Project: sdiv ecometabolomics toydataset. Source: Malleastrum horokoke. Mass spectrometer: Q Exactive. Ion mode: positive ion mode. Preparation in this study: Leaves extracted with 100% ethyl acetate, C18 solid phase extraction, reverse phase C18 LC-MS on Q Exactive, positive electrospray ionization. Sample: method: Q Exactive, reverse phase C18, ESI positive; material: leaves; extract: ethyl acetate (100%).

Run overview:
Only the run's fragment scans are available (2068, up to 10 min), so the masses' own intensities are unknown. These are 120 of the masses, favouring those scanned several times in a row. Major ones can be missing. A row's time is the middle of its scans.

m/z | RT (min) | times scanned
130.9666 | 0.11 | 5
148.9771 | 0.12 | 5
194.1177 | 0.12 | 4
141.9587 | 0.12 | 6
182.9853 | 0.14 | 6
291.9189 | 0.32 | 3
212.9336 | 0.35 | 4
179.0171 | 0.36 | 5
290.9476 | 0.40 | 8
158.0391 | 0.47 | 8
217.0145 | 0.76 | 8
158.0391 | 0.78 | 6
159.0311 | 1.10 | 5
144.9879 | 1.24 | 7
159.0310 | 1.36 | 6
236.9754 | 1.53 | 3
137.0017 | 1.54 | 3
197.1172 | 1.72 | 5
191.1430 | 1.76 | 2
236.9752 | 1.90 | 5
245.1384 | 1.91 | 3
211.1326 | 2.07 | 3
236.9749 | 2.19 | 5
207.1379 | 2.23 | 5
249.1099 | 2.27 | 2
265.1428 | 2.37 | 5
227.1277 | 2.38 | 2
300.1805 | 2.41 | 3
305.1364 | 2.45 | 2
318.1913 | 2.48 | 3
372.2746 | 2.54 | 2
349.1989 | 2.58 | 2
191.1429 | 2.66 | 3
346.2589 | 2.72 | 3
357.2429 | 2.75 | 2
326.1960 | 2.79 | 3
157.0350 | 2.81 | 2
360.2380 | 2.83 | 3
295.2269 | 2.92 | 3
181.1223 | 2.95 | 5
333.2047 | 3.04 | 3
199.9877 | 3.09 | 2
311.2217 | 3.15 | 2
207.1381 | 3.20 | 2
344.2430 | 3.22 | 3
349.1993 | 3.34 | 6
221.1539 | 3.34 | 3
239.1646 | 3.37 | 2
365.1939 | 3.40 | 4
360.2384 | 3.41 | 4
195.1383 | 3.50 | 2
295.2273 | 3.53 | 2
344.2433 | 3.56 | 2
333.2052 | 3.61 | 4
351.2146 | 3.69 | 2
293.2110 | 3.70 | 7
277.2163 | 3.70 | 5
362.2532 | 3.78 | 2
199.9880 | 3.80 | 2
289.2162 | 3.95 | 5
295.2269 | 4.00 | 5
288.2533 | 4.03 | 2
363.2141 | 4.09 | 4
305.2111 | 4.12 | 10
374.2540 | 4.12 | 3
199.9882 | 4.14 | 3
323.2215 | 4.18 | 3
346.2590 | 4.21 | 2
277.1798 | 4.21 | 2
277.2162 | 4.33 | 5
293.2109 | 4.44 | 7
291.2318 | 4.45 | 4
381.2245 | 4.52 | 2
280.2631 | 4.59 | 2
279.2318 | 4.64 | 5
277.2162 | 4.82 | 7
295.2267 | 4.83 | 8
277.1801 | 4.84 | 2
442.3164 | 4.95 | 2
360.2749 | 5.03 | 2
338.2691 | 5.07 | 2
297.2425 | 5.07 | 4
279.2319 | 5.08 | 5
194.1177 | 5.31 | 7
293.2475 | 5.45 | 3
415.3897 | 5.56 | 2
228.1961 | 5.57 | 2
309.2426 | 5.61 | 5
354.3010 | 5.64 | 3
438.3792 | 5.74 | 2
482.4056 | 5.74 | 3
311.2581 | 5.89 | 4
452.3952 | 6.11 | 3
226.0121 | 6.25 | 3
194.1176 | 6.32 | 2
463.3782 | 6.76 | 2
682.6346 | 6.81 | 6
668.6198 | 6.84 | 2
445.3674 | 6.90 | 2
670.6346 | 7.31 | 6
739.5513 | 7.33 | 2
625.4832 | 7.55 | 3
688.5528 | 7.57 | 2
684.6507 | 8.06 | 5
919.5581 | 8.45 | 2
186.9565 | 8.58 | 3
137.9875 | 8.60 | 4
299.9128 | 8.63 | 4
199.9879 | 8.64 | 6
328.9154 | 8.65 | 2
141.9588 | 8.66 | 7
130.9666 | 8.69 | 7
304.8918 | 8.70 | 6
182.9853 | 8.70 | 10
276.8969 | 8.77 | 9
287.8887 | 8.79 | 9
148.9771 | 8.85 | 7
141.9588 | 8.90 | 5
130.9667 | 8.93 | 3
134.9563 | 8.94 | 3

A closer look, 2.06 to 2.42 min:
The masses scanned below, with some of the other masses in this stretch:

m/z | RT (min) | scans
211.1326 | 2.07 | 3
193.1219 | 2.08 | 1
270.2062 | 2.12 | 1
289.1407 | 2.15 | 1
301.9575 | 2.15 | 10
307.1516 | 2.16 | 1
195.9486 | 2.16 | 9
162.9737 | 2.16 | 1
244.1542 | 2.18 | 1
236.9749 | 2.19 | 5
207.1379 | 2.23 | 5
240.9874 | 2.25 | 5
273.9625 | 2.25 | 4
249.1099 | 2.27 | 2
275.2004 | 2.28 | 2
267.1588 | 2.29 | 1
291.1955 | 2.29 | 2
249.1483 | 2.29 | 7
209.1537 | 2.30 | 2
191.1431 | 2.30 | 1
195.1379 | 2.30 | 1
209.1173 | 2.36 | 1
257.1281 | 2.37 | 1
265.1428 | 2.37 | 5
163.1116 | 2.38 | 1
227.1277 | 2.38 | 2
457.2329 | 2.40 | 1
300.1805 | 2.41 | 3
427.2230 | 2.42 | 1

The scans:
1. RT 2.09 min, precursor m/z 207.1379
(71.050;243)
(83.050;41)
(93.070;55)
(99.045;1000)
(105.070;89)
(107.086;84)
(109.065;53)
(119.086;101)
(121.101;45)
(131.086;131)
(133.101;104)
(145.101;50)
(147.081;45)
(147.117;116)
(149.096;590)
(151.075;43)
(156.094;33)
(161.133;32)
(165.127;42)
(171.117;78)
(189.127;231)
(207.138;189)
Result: Composition C13H19O2+; not identified further.
Assigned peaks: 71.050 C4H7O+; 83.050 C5H7O+; 93.070 C7H9+; 99.045 C5H7O2+; 105.070 C8H9+; 107.086 C8H11+; 109.065 C7H9O+; 119.086 C9H11+; 121.101 C9H13+; 131.086 C10H11+; 133.101 C10H13+; 145.101 C11H13+; 147.081 C10H11O+; 147.117 C11H15+; 149.096 C10H13O+; 151.075 C9H11O2+; 165.127 C11H17O+; 171.117 C13H15+; 189.127 C13H17O+; 207.138 precursor

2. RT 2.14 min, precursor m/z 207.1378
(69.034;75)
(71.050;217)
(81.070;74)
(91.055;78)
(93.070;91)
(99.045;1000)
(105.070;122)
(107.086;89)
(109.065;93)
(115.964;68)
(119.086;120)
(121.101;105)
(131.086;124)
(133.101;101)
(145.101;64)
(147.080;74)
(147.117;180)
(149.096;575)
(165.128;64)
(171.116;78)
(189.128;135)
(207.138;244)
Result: Composition C13H19O2+; not identified further.
Assigned peaks: 69.034 C4H5O+; 71.050 C4H7O+; 81.070 C6H9+; 91.055 C7H7+; 93.070 C7H9+; 99.045 C5H7O2+; 105.070 C8H9+; 107.086 C8H11+; 109.065 C7H9O+; 119.086 C9H11+; 121.101 C9H13+; 131.086 C10H11+; 133.101 C10H13+; 145.101 C11H13+; 147.080 C10H11O+; 147.117 C11H15+; 149.096 C10H13O+; 165.128 C11H17O+; 189.128 C13H17O+; 207.138 precursor

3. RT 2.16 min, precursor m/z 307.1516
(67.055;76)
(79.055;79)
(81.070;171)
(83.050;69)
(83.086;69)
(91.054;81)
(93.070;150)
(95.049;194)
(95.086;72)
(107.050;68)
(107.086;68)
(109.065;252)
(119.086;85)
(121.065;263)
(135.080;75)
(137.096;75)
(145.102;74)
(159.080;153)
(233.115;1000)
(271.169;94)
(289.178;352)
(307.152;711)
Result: Best ion formula, uncertain: C15H24NaO5+.
Assigned peaks: 67.055 C5H7+; 79.055 C6H7+; 81.070 C6H9+; 83.050 C5H7O+; 83.086 C6H11+; 91.054 C7H7+; 93.070 C7H9+; 95.049 C6H7O+; 95.086 C7H11+; 107.050 C7H7O+; 107.086 C8H11+; 109.065 C7H9O+; 119.086 C9H11+; 121.065 C8H9O+; 135.080 C9H11O+; 137.096 C9H13O+; 145.102 C11H13+; 233.115 C12H18NaO3+; 307.152 precursor

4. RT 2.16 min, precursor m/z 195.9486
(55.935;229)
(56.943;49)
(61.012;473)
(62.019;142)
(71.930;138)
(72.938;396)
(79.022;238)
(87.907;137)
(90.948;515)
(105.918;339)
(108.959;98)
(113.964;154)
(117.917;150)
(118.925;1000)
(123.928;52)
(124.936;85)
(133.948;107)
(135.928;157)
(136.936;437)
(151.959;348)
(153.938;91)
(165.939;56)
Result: Likely inorganic or metal-containing ion.

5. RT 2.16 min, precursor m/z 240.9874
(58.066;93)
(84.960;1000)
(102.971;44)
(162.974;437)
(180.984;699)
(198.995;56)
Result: Likely inorganic or metal-containing ion.

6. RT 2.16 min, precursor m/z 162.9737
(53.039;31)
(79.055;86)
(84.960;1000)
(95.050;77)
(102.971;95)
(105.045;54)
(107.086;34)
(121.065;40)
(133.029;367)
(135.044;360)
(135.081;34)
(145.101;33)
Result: Probably not a sample metabolite as such: calcium adduct ion, CaC3H7O3S+.

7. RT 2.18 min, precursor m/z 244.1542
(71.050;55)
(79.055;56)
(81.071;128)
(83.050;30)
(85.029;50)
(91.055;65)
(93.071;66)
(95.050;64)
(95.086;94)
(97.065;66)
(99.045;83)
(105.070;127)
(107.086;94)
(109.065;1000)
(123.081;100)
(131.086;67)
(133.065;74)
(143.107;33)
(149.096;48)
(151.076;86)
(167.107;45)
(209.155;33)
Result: Ion C12H22NO4+, likely [M+NH4]+ of C12H18O4; structure open.
Assigned peaks: 71.050 C4H7O+; 79.055 C6H7+; 81.071 C6H9+; 85.029 C4H5O2+; 91.055 C7H7+; 93.071 C7H9+; 95.050 C6H7O+; 95.086 C7H11+; 97.065 C6H9O+; 99.045 C5H7O2+; 105.070 C8H9+; 107.086 C8H11+; 109.065 C7H9O+; 123.081 C8H11O+; 131.086 C10H11+; 133.065 C9H9O+; 149.096 C10H13O+; 151.076 C9H11O2+; 167.107 C10H15O2+

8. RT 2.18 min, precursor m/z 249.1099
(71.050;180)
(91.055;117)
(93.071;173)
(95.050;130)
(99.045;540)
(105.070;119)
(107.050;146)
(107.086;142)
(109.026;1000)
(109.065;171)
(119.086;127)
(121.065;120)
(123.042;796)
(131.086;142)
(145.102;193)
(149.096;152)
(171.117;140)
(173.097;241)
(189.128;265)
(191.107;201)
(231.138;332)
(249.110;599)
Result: Best ion formula, uncertain: C12H18NaO4+. A better scan would help confirm this.
Assigned peaks: 71.050 C4H7O+; 91.055 C7H7+; 93.071 C7H9+; 95.050 C6H7O+; 99.045 C5H7O2+; 105.070 C8H9+; 107.050 C7H7O+; 107.086 C8H11+; 109.026 C4H6NaO2+; 109.065 C7H9O+; 119.086 C9H11+; 121.065 C8H9O+; 123.042 C5H8NaO2+; 131.086 C10H11+; 145.102 C11H13+; 149.096 C10H13O+; 173.097 C12H13O+; 191.107 C12H15O2+; 249.110 precursor

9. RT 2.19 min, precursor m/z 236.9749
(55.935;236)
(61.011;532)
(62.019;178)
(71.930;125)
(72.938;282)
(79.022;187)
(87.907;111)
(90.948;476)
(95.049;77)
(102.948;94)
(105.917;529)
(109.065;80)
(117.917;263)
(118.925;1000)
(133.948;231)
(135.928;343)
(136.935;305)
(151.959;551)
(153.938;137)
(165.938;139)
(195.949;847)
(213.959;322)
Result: Likely inorganic or metal-containing ion.

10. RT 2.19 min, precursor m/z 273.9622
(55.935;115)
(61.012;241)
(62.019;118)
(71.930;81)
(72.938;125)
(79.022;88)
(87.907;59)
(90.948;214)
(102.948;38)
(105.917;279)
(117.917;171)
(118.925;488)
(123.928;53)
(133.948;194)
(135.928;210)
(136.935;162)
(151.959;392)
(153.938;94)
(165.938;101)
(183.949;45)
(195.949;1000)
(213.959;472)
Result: Likely inorganic or metal-containing ion.

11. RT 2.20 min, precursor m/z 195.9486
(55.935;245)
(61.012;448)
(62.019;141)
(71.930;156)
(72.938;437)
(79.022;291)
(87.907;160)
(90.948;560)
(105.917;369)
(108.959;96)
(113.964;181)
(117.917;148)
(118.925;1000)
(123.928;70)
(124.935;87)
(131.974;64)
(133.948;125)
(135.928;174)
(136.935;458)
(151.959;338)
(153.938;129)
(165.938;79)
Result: Likely inorganic or metal-containing ion.

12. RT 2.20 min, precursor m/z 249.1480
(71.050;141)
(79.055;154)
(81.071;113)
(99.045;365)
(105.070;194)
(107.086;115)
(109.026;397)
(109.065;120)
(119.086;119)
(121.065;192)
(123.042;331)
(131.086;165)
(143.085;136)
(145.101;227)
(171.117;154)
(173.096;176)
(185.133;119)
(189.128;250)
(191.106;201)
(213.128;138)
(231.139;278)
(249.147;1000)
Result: Neutral losses: H2O to 231.139, 2 H2O to 213.128, C2H4O2 to 189.128, CH2O2 + H2O to 185.133. By mass alone: 171.117 C13H15+, 145.101 C11H13+, 143.085 C11H11+, 131.086 C10H11+, 119.086 C9H11+, 107.086 C8H11+, 105.070 C8H9+, 99.045 C5H7O2+, 81.071 C6H9+, 79.055 C6H7+, 71.050 C4H7O+. No formula scored well. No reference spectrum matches.

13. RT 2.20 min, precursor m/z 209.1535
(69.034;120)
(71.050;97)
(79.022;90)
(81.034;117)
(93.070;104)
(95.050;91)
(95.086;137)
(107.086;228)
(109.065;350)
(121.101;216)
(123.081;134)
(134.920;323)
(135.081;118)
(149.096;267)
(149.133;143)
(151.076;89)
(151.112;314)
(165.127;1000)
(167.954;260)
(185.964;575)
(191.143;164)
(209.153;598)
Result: Composition C13H21O2+; not identified further.
Assigned peaks: 69.034 C4H5O+; 71.050 C4H7O+; 81.034 C5H5O+; 93.070 C7H9+; 95.050 C6H7O+; 95.086 C7H11+; 107.086 C8H11+; 109.065 C7H9O+; 121.101 C9H13+; 123.081 C8H11O+; 135.081 C9H11O+; 149.096 C10H13O+; 149.133 C11H17+; 151.076 C9H11O2+; 151.112 C10H15O+; 165.127 C11H17O+; 191.143 C13H19O+; 209.153 precursor

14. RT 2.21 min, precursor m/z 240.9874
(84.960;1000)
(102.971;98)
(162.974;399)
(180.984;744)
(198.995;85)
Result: Likely inorganic or metal-containing ion.

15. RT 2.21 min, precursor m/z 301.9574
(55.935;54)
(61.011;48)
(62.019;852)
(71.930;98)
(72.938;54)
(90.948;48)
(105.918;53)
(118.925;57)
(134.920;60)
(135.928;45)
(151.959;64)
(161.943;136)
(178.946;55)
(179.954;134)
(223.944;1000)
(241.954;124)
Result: Likely inorganic or metal-containing ion.

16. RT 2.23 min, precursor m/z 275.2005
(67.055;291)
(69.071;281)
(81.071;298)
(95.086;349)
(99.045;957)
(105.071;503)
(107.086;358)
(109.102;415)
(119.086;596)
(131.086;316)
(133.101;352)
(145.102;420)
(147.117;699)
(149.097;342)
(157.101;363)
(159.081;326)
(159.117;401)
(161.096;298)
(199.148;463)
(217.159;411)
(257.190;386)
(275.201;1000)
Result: Composition C18H27O2+; not identified further.
Assigned peaks: 67.055 C5H7+; 69.071 C5H9+; 81.071 C6H9+; 95.086 C7H11+; 99.045 C5H7O2+; 105.071 C8H9+; 107.086 C8H11+; 109.102 C8H13+; 119.086 C9H11+; 131.086 C10H11+; 133.101 C10H13+; 145.102 C11H13+; 147.117 C11H15+; 149.097 C10H13O+; 157.101 C12H13+; 159.081 C11H11O+; 159.117 C12H15+; 161.096 C11H13O+; 199.148 C15H19+; 217.159 C15H21O+; 257.190 C18H25O+; 275.201 precursor
Chance of each structure for C18H26O2 [M+H]+: CC(=O)C=CC=C(C)C=CC1=C(C)C(O)CCC1(C)C: 0.08; Apo-13-zeaxanthinone, CC(=O)C=CC=C(C)C=CC1=C(C)CC(O)CC1(C)C: 0.04; none of these: 0.88

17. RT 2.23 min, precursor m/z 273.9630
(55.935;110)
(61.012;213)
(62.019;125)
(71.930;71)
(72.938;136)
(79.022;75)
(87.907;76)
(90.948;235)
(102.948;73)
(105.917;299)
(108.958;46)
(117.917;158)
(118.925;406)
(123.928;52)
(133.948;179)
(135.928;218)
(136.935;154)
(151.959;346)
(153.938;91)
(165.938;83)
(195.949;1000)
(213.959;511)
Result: Likely inorganic or metal-containing ion.

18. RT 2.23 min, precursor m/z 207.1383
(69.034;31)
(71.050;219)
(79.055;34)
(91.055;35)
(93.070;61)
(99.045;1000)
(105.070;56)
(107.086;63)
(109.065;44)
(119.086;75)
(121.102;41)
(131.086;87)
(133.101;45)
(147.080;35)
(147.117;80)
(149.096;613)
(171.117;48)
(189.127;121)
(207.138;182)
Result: Composition C13H19O2+; not identified further.
Assigned peaks: 71.050 C4H7O+; 93.070 C7H9+; 99.045 C5H7O2+; 105.070 C8H9+; 107.086 C8H11+; 109.065 C7H9O+; 119.086 C9H11+; 121.102 C9H13+; 131.086 C10H11+; 133.101 C10H13+; 147.117 C11H15+; 149.096 C10H13O+; 171.117 C13H15+; 189.127 C13H17O+; 207.138 precursor

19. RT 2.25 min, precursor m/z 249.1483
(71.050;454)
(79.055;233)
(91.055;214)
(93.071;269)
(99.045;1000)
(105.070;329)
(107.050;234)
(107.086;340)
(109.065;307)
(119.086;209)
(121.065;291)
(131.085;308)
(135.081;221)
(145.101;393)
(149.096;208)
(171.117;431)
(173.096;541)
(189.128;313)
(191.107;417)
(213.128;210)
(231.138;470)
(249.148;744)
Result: Composition C15H21O3+; not identified further.
Assigned peaks: 71.050 C4H7O+; 79.055 C6H7+; 91.055 C7H7+; 93.071 C7H9+; 99.045 C5H7O2+; 105.070 C8H9+; 107.050 C7H7O+; 107.086 C8H11+; 109.065 C7H9O+; 119.086 C9H11+; 121.065 C8H9O+; 131.085 C10H11+; 135.081 C9H11O+; 145.101 C11H13+; 149.096 C10H13O+; 171.117 C13H15+; 173.096 C12H13O+; 189.128 C13H17O+; 191.107 C12H15O2+; 213.128 C15H17O+; 231.138 C15H19O2+; 249.148 precursor

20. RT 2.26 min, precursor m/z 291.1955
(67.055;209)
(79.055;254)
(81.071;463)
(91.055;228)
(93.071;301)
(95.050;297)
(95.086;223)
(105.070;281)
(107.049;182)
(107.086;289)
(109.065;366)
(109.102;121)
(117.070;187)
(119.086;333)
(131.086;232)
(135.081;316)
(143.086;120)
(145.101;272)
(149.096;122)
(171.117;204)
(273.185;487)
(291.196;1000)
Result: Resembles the [M+H]+ spectrum of 8-[3-oxo-2-[(E)-pent-2-enyl]cyclopenten-1-yl]octanoic acid (CCC=CCC1=C(CCCCCCCC(=O)O)CCC1=O, m/z 293.2111); the precursor differs by -H2. 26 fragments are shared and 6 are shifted. Likely C18H26O3, observed as [M+H]+. Likely change: two fewer hydrogens (one more ring or double bond). The formula is firmer than the structure.
Assigned peaks: 79.055 C6H7+; 81.071 C6H9+; 91.055 C7H7+; 93.071 C7H9+; 95.050 C6H7O+; 95.086 C7H11+; 105.070 C8H9+; 107.049 C7H7O+; 107.086 C8H11+; 109.065 C7H9O+; 109.102 C8H13+; 117.070 C9H9+; 119.086 C9H11+; 131.086 C10H11+; 135.081 C9H11O+; 143.086 C11H11+; 145.101 C11H13+; 149.096 C10H13O+; 171.117 C13H15+; 273.185 C18H25O2+; 291.196 precursor

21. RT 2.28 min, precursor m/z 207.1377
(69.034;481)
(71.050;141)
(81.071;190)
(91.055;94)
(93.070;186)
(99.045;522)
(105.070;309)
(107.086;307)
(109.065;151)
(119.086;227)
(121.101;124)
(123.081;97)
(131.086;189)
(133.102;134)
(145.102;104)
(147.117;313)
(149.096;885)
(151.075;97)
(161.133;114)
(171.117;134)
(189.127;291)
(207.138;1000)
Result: Composition C13H19O2+; not identified further.
Assigned peaks: 69.034 C4H5O+; 71.050 C4H7O+; 81.071 C6H9+; 91.055 C7H7+; 93.070 C7H9+; 99.045 C5H7O2+; 105.070 C8H9+; 107.086 C8H11+; 109.065 C7H9O+; 119.086 C9H11+; 121.101 C9H13+; 123.081 C8H11O+; 131.086 C10H11+; 133.102 C10H13+; 145.102 C11H13+; 147.117 C11H15+; 149.096 C10H13O+; 151.075 C9H11O2+; 161.133 C12H17+; 171.117 C13H15+; 189.127 C13H17O+; 207.138 precursor

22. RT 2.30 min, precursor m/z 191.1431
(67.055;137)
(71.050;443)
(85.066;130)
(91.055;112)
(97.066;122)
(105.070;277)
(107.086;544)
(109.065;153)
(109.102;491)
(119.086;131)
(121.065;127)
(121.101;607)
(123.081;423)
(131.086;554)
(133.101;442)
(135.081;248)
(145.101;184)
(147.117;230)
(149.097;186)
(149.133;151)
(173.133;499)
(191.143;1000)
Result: Composition C13H19O+; not identified further.
Assigned peaks: 67.055 C5H7+; 71.050 C4H7O+; 85.066 C5H9O+; 91.055 C7H7+; 97.066 C6H9O+; 105.070 C8H9+; 107.086 C8H11+; 109.065 C7H9O+; 109.102 C8H13+; 119.086 C9H11+; 121.065 C8H9O+; 121.101 C9H13+; 123.081 C8H11O+; 131.086 C10H11+; 133.101 C10H13+; 135.081 C9H11O+; 145.101 C11H13+; 147.117 C11H15+; 149.097 C10H13O+; 149.133 C11H17+; 173.133 C13H17+; 191.143 precursor

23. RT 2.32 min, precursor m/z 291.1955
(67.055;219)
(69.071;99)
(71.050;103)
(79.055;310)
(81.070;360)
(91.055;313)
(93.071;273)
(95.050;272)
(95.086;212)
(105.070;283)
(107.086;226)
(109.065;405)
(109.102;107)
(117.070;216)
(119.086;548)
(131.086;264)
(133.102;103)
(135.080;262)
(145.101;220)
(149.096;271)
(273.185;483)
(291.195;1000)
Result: Composition C18H27O3+; not identified further.
Assigned peaks: 67.055 C5H7+; 69.071 C5H9+; 71.050 C4H7O+; 79.055 C6H7+; 81.070 C6H9+; 91.055 C7H7+; 93.071 C7H9+; 95.050 C6H7O+; 95.086 C7H11+; 105.070 C8H9+; 107.086 C8H11+; 109.065 C7H9O+; 109.102 C8H13+; 117.070 C9H9+; 119.086 C9H11+; 131.086 C10H11+; 133.102 C10H13+; 135.080 C9H11O+; 145.101 C11H13+; 149.096 C10H13O+; 273.185 C18H25O2+; 291.195 precursor

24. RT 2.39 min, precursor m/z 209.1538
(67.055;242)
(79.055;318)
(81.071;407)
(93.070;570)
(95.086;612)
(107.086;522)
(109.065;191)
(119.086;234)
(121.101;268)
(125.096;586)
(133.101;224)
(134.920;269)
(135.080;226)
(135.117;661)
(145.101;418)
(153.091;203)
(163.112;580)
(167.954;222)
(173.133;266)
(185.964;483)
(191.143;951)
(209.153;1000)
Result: Composition C13H21O2+; not identified further.
Assigned peaks: 67.055 C5H7+; 79.055 C6H7+; 81.071 C6H9+; 93.070 C7H9+; 95.086 C7H11+; 107.086 C8H11+; 109.065 C7H9O+; 119.086 C9H11+; 121.101 C9H13+; 125.096 C8H13O+; 133.101 C10H13+; 135.080 C9H11O+; 135.117 C10H15+; 145.101 C11H13+; 153.091 C9H13O2+; 163.112 C11H15O+; 173.133 C13H17+; 191.143 C13H19O+; 209.153 precursor

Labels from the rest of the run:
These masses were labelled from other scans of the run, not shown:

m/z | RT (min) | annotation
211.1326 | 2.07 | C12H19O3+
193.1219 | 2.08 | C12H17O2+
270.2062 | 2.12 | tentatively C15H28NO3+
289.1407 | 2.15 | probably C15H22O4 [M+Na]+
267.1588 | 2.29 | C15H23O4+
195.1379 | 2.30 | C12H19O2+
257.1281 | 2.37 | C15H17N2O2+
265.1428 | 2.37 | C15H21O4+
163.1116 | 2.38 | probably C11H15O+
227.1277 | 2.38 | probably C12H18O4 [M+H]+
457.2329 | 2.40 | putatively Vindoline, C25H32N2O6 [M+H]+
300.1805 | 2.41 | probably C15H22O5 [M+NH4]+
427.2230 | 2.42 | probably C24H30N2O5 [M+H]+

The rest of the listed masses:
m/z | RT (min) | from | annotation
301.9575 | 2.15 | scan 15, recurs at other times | probably an inorganic or metal-containing ion (perhaps background, or a peak's tail)
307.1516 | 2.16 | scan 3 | tentatively C15H24NaO5+
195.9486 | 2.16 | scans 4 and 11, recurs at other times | probably an inorganic or metal-containing ion (perhaps background, or a peak's tail)
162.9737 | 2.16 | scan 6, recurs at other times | probably a calcium adduct ion (perhaps background, or a peak's tail)
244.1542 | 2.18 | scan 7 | probably C12H18O4 [M+NH4]+
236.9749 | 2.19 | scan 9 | probably an inorganic or metal-containing ion
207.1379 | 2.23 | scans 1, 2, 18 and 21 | C13H19O2+
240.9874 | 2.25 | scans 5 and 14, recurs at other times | probably an inorganic or metal-containing ion (perhaps background, or a peak's tail)
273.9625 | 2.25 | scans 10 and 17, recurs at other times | probably an inorganic or metal-containing ion (perhaps background, or a peak's tail)
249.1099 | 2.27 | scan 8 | tentatively C12H18NaO4+
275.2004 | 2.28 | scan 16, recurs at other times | C18H27O2+ (perhaps background, or a peak's tail)
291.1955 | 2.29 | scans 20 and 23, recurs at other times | probably C18H26O3 [M+H]+ (perhaps background, or a peak's tail)
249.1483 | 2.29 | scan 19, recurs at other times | C15H21O3+ (perhaps background, or a peak's tail)
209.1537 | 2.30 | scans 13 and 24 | C13H21O2+
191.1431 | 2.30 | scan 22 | C13H19O+
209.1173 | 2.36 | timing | probably [M+H-H2O]+ of the molecule that gives 227.1277 (C12H18O4)

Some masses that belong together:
- At 2.38 min, 2 masses probably come from one molecule, C12H18O4: 227.1277 [M+H]+ and 209.1173 [M+H-H2O]+.